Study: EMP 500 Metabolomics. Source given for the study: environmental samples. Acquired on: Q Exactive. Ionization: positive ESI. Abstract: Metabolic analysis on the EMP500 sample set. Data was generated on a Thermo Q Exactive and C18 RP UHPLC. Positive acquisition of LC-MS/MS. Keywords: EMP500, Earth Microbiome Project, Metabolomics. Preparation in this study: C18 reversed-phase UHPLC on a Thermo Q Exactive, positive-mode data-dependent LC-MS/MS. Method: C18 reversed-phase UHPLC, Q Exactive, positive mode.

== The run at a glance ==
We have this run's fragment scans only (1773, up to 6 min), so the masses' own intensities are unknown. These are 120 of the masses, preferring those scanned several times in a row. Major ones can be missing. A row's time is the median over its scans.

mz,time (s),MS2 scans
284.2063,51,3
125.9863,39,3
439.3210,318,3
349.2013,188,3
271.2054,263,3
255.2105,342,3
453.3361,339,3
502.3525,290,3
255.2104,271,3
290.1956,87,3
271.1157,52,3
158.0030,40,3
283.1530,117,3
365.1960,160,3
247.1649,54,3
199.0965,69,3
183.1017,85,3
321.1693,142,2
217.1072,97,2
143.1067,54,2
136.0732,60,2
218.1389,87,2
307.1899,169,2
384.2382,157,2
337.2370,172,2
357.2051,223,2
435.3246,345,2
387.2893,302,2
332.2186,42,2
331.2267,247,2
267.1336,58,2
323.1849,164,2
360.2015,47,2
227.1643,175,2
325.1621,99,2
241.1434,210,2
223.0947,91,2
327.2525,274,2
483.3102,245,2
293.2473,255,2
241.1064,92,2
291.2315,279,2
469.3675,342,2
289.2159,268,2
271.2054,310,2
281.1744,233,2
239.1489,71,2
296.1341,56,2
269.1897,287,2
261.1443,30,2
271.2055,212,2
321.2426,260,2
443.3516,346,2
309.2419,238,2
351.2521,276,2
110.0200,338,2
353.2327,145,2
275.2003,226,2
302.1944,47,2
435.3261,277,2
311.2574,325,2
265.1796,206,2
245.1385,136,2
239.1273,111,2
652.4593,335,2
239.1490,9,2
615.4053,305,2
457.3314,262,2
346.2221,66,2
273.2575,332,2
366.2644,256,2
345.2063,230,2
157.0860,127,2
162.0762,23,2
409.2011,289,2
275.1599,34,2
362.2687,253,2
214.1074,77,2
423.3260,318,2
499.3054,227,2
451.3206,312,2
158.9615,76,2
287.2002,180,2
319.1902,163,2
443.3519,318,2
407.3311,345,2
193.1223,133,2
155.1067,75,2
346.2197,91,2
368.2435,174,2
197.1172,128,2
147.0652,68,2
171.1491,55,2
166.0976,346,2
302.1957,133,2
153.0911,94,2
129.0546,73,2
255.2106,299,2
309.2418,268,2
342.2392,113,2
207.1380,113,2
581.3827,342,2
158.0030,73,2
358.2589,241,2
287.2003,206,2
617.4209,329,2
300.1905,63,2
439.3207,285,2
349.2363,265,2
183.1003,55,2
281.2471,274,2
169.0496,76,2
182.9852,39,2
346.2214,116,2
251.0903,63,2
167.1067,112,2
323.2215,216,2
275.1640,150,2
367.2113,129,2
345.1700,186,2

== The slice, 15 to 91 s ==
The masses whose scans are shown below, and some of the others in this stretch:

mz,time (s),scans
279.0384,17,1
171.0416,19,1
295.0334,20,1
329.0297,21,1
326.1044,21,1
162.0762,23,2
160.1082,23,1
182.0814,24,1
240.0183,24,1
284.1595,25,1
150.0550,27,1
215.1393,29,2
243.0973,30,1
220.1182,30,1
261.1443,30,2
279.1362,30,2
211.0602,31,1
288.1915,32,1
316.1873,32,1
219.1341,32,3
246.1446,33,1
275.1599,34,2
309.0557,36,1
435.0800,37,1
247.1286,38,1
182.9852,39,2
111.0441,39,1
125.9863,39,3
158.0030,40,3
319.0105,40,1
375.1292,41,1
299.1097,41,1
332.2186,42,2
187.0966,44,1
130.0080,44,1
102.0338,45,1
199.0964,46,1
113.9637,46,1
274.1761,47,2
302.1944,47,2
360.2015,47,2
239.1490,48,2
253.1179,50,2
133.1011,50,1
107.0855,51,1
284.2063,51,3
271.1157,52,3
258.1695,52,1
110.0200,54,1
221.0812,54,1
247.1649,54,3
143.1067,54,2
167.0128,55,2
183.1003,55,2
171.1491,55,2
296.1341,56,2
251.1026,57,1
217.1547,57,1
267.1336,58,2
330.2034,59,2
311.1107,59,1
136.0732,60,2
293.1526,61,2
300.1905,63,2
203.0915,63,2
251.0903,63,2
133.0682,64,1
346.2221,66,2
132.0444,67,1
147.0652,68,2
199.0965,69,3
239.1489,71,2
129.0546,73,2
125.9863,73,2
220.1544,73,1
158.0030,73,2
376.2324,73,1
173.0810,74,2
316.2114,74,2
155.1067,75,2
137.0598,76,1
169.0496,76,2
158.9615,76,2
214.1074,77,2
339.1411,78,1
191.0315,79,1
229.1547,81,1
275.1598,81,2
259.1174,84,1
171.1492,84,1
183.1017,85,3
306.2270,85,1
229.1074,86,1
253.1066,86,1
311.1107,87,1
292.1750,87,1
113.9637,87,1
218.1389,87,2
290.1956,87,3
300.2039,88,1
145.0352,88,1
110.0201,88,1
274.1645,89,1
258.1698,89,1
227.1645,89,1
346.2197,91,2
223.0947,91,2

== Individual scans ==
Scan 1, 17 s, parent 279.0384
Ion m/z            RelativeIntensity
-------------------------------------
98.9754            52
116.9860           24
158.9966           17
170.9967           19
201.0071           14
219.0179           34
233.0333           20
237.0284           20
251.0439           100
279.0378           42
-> Reads as calcium adduct ion (CaC8H15O8+).

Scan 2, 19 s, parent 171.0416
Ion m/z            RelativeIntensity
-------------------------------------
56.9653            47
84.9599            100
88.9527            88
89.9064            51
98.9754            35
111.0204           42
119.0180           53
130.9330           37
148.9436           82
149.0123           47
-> Tentative composition C9H8NaO2+. This ion alone may not settle the call. Much of the strong signal is not assigned to this ion.

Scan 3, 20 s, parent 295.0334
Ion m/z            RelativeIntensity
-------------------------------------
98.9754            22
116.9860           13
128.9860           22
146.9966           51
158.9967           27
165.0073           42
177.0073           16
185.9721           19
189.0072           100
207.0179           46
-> Candidate ion formulas, none certain: C6H17O9P2+ 0.34.

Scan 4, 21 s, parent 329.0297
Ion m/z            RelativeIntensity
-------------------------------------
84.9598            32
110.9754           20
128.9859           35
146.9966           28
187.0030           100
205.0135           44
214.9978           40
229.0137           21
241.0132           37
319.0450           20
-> Reads as calcium adduct ion (CaC10H13N2O8+).

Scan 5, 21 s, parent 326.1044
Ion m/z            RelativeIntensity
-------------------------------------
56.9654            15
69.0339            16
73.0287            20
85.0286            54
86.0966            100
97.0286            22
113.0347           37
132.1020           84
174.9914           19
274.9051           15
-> Low-mass fragments fit 132.1020 C6H14NO2+, 113.0347 C4H5N2O2+, 97.0286 C5H5O2+, 86.0966 C5H12N+, 85.0286 C4H5O2+, 73.0287 C3H5O2+, 69.0339 C4H5O+. Possible markers: 86.0966 (leucine or isoleucine immonium).

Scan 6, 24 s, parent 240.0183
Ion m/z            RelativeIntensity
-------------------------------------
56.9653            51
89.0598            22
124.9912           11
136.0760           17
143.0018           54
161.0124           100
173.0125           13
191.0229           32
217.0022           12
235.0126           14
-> Low-mass fragments fit 89.0598 C4H9O2+. Possible markers: 89.0598 (polyethylene glycol unit).

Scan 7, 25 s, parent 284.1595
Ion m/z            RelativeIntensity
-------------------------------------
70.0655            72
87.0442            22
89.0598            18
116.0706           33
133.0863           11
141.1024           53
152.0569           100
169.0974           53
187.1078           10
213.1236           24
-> Low-mass fragments fit 169.0974 C8H13N2O2+, 141.1024 C7H13N2O+, 116.0706 C5H10NO2+, 89.0598 C4H9O2+, 87.0442 C4H7O2+, 70.0655 C4H8N+. Possible markers: 89.0598 (polyethylene glycol unit), 70.0655 (proline immonium).

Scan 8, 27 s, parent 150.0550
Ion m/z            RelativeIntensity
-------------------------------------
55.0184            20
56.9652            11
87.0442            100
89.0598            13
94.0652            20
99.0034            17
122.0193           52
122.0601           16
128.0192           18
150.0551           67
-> The ion is C8H8NO2+.

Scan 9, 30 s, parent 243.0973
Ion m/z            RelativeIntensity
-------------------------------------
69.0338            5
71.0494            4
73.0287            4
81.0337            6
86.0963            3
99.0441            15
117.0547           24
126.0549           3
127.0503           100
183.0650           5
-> Putatively Thymidine (C10H14N2O5, [M+H]+): Cc1cn(C2CC(O)C(CO)O2)c(=O)[nH]c1=O. (Nucleosides, nucleotides, and analogues / Pyrimidine nucleosides).
Peaks: m/z 127.0503 C5H7N2O2+ (piece *n1cc(C)c(=O)[nH]c1=O); m/z 117.0547 C5H9O3+ (piece *C1CC(O)C(CO)O1); m/z 99.0441 C5H7O2+ loss of C5H8N2O3; m/z 81.0337 C5H5O+ loss of C5H10N2O4; m/z 73.0287 C3H5O2+ loss of C7H10N2O3; m/z 71.0494 C4H7O+ loss of C6H8N2O4; m/z 69.0338 C4H5O+ loss of C6H10N2O4

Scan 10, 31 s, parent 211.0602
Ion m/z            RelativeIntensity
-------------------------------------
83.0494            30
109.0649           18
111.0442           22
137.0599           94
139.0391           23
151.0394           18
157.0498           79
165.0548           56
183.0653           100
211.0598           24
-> The ion is C10H11O5+.
Peaks: m/z 211.0598 C10H11O5+ (precursor); m/z 183.0653 C9H11O4+ loss of CO; m/z 165.0548 C9H9O3+ loss of CH2O2; m/z 157.0498 C7H9O4+ loss of C3H2O; m/z 151.0394 C8H7O3+ loss of C2H4O2; m/z 139.0391 C7H7O3+ loss of C3H4O2; m/z 137.0599 C8H9O2+ loss of C2H2O3; m/z 111.0442 C6H7O2+ loss of C4H4O3; m/z 109.0649 C7H9O+ loss of C3H2O4; m/z 83.0494 C5H7O+ loss of C5H4O4

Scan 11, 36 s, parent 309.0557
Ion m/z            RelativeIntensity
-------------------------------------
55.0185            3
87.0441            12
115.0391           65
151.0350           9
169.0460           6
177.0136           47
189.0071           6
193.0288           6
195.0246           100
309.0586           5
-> Precursor loses C5H8O4 to 177.0136. Low-mass fragments fit 115.0391 C5H7O3+, 87.0441 C4H7O2+.

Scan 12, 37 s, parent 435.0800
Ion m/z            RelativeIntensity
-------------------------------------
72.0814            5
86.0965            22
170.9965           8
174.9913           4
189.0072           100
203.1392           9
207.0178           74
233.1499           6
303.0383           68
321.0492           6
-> Likely metal adduct ion.

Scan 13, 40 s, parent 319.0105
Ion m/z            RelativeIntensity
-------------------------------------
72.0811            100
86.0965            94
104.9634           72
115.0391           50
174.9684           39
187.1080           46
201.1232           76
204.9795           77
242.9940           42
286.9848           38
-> Precursor loses CH4O to 286.9848. Low-mass fragments fit 115.0391 C5H7O3+, 86.0965 C5H12N+, 72.0811 C4H10N+. Possible markers: 86.0965 (leucine or isoleucine immonium).

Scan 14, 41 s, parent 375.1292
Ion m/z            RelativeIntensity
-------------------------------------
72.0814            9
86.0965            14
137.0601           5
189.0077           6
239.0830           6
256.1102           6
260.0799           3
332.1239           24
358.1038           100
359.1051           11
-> Candidate ion formulas, none certain: C17H19N4O6+ 0.71; C13H25N2NaO7P+ 0.22. The first would be C17H18N4O6 as [M+H]+. Assuming C17H19N4O6+: assigned product ions: 358.1038 C17H16N3O6+, 332.1239 C16H18N3O5+, 137.0601 C8H9O2+, 86.0965 C5H12N+, 72.0814 C4H10N+. Precursor loses NH3 to 358.1038, HNCO to 332.1239.

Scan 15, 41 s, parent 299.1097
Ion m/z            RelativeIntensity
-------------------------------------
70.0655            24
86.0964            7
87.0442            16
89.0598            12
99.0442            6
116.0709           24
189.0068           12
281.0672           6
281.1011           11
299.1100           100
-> Low-mass fragments fit 99.0442 C5H7O2+, 89.0598 C4H9O2+, 87.0442 C4H7O2+, 86.0964 C5H12N+, 70.0655 C4H8N+. Possible markers: 89.0598 (polyethylene glycol unit), 86.0964 (leucine or isoleucine immonium), 70.0655 (proline immonium).

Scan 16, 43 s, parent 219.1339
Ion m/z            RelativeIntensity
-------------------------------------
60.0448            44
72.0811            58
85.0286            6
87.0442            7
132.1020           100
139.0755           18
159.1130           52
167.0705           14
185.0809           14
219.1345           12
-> Ion C9H19N2O4+, likely [M+H]+ of C9H18N2O4; structure open. Class: Carboxylic acids and derivatives.
Structure candidates for C9H18N2O4 [M+H]+, most likely first: COC(=O)C(NC(=O)C(N)CO)C(C)C (in silico), p=0.18; other, p=0.82
Peaks: m/z 219.1345 C9H19N2O4+ (precursor); m/z 139.0755 C8H11O2+; m/z 132.1020 C6H14NO2+ loss of C3H5NO2; m/z 87.0442 C4H7O2+ loss of C5H12N2O2; m/z 85.0286 C4H5O2+ loss of C5H14N2O2; m/z 72.0811 C4H10N+ loss of C5H9NO4; m/z 60.0448 C2H6NO+ loss of C7H13NO3

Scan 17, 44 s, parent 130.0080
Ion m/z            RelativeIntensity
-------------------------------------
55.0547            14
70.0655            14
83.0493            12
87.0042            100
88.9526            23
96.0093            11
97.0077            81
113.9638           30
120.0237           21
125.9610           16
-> Not annotated.

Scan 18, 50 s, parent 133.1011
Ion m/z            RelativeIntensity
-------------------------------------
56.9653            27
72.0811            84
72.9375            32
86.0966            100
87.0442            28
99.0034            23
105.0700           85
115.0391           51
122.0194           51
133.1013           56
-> Precursor loses C2H4 to 105.0700. Low-mass fragments fit 105.0700 C8H9+.

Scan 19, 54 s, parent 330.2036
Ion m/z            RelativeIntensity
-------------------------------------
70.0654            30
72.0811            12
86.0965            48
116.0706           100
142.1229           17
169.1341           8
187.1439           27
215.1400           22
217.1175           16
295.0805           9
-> Ion C15H28N3O5+, likely [M+H]+ of C15H27N3O5; structure open. Class: Carboxylic acids and derivatives.
Structure candidates for C15H27N3O5 [M+H]+, most likely first: Ile-Thr-Pro, CCC(C)C(N)C(=O)NC(C(=O)N1CCCC1C(=O)O)C(C)O, p=0.49; other, p=0.51
Peaks: m/z 217.1175 C9H17N2O4+ loss of C6H11NO; m/z 215.1400 C10H19N2O3+ loss of C5H9NO2; m/z 187.1439 C9H19N2O2+ loss of C6H9NO3; m/z 169.1341 C9H17N2O+ loss of C6H11NO4; m/z 142.1229 C8H16NO+ loss of C7H12N2O4; m/z 116.0706 C5H10NO2+; m/z 86.0965 C5H12N+; m/z 72.0811 C4H10N+; m/z 70.0654 C4H8N+

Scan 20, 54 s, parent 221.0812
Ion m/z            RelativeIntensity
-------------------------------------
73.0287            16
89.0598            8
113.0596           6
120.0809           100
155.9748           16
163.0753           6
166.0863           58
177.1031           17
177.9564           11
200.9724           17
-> Low-mass fragments fit 113.0596 C6H9O2+, 89.0598 C4H9O2+, 73.0287 C3H5O2+.

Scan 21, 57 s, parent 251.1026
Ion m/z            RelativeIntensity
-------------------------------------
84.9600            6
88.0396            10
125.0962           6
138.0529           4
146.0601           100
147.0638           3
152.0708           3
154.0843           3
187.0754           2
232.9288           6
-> The ion is C12H15N2O4+.
Peaks: m/z 146.0601 C9H8NO+ loss of C3H7NO3; m/z 125.0962 C8H13O+ loss of C4H2N2O3; m/z 88.0396 C3H6NO2+ loss of C9H9NO2

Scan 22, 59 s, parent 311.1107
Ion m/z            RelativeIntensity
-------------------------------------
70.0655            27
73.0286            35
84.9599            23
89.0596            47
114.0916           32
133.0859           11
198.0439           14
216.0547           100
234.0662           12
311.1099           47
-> Low-mass fragments fit 114.0916 C6H12NO+, 89.0596 C4H9O2+, 73.0286 C3H5O2+, 70.0655 C4H8N+. Possible markers: 89.0596 (polyethylene glycol unit), 70.0655 (proline immonium).

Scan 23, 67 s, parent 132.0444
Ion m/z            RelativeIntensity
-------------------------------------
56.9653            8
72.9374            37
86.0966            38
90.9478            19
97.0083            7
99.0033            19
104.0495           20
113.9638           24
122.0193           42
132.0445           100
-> Tentative composition C8H6NO+. The call may need more than this one scan. Much of the strong signal is not assigned to this ion.

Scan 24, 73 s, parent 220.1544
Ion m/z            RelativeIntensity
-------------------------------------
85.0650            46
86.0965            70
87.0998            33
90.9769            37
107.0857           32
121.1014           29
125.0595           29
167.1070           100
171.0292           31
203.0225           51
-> Tentative composition C10H22NO4+.
Peaks: m/z 167.1070 C10H15O2+ loss of 2 H2O + NH3; m/z 125.0595 C7H9O2+; m/z 107.0857 C8H11+; m/z 86.0965 C5H12N+ loss of C5H10O4; m/z 85.0650 C5H9O+ loss of C5H13NO3

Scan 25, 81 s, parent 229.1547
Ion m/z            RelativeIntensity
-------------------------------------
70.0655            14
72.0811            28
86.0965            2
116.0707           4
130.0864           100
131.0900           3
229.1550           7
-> Ion C11H21N2O3+, likely [M+H]+ of C11H20N2O3; structure open. Class: Carboxylic acids and derivatives.
Peaks: m/z 229.1550 C11H21N2O3+ (precursor); m/z 130.0864 C6H12NO2+ loss of C5H9NO; m/z 72.0811 C4H10N+ loss of C7H11NO3; m/z 70.0655 C4H8N+ loss of C7H13NO3

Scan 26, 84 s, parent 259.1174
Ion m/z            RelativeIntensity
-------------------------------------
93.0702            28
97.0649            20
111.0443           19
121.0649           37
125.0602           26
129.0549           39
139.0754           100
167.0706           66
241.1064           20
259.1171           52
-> The ion is C12H19O6+.
Peaks: m/z 259.1171 C12H19O6+ (precursor); m/z 241.1064 C12H17O5+ loss of H2O; m/z 167.0706 C9H11O3+ loss of C3H8O3; m/z 139.0754 C8H11O2+ loss of C4H8O4; m/z 129.0549 C6H9O3+ loss of C6H10O3; m/z 125.0602 C7H9O2+ loss of C5H10O4; m/z 121.0649 C8H9O+ loss of C4H10O5; m/z 111.0443 C6H7O2+ loss of C6H12O4; m/z 97.0649 C6H9O+ loss of C6H10O5; m/z 93.0702 C7H9+ loss of C5H10O6

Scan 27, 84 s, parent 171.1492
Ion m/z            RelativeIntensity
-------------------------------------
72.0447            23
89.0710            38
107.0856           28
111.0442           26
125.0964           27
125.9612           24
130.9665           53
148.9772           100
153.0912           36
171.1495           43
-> Tentative composition C9H19N2O+. Much of the strong signal is not assigned to this ion.

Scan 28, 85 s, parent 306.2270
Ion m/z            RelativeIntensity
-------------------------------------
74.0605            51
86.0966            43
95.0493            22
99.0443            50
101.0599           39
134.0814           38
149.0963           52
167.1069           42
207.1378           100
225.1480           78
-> Tentative composition C15H32NO5+. The call may need more than this one scan.
Peaks: m/z 225.1480 C13H21O3+; m/z 207.1378 C13H19O2+; m/z 167.1069 C10H15O2+; m/z 101.0599 C5H9O2+; m/z 99.0443 C5H7O2+; m/z 95.0493 C6H7O+

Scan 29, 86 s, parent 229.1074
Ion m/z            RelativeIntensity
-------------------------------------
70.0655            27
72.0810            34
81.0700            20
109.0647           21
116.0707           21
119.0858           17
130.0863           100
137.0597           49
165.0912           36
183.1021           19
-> Precursor loses CH2O2 to 183.1021, CH2O2 + H2O to 165.0912. Low-mass fragments fit 119.0858 C9H11+, 109.0647 C7H9O+, 81.0700 C6H9+, 72.0810 C4H10N+, 70.0655 C4H8N+. Possible markers: 70.0655 (proline immonium).

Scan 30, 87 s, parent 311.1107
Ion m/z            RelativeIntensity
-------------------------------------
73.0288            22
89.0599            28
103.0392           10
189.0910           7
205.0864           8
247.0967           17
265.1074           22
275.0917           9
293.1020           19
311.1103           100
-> Low-mass fragments fit 103.0392 C4H7O3+, 89.0599 C4H9O2+, 73.0288 C3H5O2+. Possible markers: 89.0599 (polyethylene glycol unit).

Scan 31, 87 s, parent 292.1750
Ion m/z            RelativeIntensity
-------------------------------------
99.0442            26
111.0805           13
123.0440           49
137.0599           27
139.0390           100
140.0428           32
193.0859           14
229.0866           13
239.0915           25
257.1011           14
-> Low-mass fragments fit 111.0805 C7H11O+, 99.0442 C5H7O2+.

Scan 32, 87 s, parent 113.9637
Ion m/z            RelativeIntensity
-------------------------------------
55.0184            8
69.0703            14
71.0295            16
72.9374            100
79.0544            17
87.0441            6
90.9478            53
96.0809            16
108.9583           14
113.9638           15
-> Reads as iron adduct ion (FeC2H4NO+).

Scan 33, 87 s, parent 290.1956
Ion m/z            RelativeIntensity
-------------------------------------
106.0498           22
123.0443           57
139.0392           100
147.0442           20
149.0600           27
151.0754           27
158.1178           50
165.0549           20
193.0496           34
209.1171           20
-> Tentative composition C14H28NO5+. The call may need more than this one scan.
Peaks: m/z 209.1171 C12H17O3+; m/z 158.1178 C8H16NO2+ loss of C6H12O3; m/z 151.0754 C9H11O2+; m/z 149.0600 C9H9O2+; m/z 147.0442 C9H7O2+; m/z 139.0392 C7H7O3+; m/z 123.0443 C7H7O2+

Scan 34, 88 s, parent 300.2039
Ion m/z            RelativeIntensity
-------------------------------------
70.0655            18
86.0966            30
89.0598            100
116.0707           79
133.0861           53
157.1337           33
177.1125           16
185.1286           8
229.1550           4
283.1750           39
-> Candidate ion formulas, none certain: C13H26N5O3+ 0.49. Low-mass fragments fit 157.1337 C8H17N2O+, 89.0598 C4H9O2+, 86.0966 C5H12N+, 70.0655 C4H8N+. Possible markers: 89.0598 (polyethylene glycol unit), 86.0966 (leucine or isoleucine immonium), 70.0655 (proline immonium).

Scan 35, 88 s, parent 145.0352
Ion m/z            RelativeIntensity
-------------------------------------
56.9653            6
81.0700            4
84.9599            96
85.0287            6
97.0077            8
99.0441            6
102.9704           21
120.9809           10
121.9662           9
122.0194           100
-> Low-mass fragments fit 99.0441 C5H7O2+, 85.0287 C4H5O2+.

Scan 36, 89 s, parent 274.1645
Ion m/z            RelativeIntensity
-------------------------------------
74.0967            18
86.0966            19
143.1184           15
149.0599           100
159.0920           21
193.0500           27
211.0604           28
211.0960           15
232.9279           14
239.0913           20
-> Tentative composition C13H24NO5+.
Peaks: m/z 211.0960 C11H15O4+; m/z 149.0599 C9H9O2+; m/z 86.0966 C5H12N+ loss of C8H12O5; m/z 74.0967 C4H12N+

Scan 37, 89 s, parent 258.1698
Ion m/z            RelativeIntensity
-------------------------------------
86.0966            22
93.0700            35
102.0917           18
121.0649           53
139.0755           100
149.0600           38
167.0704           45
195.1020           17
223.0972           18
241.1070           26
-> Tentative composition C13H24NO4+.
Peaks: m/z 195.1020 C11H15O3+; m/z 139.0755 C8H11O2+ loss of C5H13NO2; m/z 121.0649 C8H9O+; m/z 93.0700 C7H9+ loss of C6H15NO4

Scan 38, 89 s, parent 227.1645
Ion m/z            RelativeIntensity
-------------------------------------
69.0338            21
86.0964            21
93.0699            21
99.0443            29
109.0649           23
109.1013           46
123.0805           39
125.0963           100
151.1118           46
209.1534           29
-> Formula only (level 4): ion C13H23O3+; adduct uncertain.
Peaks: m/z 209.1534 C13H21O2+ loss of H2O; m/z 151.1118 C10H15O+ loss of C3H8O2; m/z 125.0963 C8H13O+ loss of C5H10O2; m/z 123.0805 C8H11O+ loss of C5H12O2; m/z 109.1013 C8H13+ loss of C5H10O3; m/z 109.0649 C7H9O+ loss of C6H14O2; m/z 99.0443 C5H7O2+ loss of C8H16O; m/z 93.0699 C7H9+ loss of C6H14O3; m/z 69.0338 C4H5O+ loss of C9H18O2

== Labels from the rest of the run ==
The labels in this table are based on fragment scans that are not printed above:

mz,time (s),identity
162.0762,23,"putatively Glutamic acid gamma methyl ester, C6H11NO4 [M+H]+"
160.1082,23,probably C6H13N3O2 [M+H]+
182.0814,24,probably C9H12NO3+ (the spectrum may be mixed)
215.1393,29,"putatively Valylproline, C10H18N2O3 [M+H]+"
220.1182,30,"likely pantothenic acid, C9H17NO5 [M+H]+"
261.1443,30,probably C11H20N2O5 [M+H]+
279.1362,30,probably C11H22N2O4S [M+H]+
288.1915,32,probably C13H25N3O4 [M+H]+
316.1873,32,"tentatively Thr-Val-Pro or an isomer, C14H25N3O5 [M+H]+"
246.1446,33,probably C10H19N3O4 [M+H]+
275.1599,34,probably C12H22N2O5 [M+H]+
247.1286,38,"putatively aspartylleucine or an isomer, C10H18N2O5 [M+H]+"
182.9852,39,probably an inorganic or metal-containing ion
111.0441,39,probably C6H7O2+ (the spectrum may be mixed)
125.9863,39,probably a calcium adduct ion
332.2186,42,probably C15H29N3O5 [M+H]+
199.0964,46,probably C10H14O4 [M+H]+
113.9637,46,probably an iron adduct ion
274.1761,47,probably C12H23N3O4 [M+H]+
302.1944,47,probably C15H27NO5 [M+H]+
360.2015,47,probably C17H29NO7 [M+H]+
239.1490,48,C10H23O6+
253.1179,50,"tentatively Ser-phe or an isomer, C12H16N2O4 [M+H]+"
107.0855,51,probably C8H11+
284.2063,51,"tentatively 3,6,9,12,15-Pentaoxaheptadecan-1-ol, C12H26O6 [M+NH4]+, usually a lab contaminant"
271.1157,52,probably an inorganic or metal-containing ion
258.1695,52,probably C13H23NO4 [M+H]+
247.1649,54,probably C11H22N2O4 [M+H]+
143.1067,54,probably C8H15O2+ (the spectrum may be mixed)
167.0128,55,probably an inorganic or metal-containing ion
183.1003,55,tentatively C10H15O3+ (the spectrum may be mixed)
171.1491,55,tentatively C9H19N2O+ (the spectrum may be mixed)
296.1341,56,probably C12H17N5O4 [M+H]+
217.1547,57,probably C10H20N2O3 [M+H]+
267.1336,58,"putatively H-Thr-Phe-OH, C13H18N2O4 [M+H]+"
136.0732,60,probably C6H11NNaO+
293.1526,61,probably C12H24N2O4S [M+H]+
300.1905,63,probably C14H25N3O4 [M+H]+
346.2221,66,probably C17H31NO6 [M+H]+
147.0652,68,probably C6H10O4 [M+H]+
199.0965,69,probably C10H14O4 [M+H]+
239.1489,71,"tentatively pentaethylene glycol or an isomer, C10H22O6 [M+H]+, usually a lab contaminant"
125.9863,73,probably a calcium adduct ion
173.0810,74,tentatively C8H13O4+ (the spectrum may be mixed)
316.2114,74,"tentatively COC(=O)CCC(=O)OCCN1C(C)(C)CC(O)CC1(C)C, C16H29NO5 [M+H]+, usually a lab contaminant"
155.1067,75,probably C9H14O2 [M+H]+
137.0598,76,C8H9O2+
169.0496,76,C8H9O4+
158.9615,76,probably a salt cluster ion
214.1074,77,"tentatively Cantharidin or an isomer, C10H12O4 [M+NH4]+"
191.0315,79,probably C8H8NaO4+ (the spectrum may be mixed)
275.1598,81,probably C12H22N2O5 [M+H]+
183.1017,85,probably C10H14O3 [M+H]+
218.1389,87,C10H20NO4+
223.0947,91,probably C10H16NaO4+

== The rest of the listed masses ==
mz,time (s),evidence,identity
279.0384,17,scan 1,probably a calcium adduct ion
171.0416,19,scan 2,tentatively C9H8NaO2+ (the spectrum may be mixed)
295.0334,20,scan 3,unknown
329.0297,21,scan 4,probably a calcium adduct ion
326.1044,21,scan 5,unknown
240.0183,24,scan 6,unknown
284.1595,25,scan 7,unknown
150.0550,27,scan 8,probably C8H8NO2+
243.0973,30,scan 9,"putatively Thymidine, C10H14N2O5 [M+H]+"
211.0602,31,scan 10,C10H11O5+
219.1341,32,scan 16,probably C9H18N2O4 [M+H]+
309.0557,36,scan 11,unknown
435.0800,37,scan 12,probably a metal adduct ion
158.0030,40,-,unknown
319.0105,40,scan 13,unknown
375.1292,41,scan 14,unknown
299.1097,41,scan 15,unknown
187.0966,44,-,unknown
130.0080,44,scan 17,unknown
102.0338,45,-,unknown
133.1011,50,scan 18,unknown
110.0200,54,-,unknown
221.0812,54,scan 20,unknown
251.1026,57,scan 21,C12H15N2O4+
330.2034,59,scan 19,probably C15H27N3O5 [M+H]+
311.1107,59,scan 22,unknown
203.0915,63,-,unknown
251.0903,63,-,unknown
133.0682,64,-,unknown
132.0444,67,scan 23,tentatively C8H6NO+ (the spectrum may be mixed)
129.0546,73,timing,probably [M+H-H2O]+ of the molecule that gives 147.0652 (C6H10O4)
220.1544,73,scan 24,tentatively C10H22NO4+
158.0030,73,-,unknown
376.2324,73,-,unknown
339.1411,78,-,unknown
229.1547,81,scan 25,probably C11H20N2O3 [M+H]+
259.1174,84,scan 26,C12H19O6+
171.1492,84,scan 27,tentatively C9H19N2O+ (the spectrum may be mixed)
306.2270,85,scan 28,tentatively C15H32NO5+
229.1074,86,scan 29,unknown
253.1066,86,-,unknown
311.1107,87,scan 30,unknown
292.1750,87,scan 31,unknown
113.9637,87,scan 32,probably an iron adduct ion
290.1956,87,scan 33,tentatively C14H28NO5+
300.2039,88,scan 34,unknown
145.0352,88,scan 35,unknown
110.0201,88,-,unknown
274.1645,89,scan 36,tentatively C13H24NO5+
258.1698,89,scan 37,tentatively C13H24NO4+
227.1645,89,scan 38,C13H23O3+
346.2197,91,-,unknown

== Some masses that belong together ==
- At 68 s, 2 masses probably come from one molecule, C6H10O4: 147.0652 [M+H]+ and 129.0546 [M+H-H2O]+.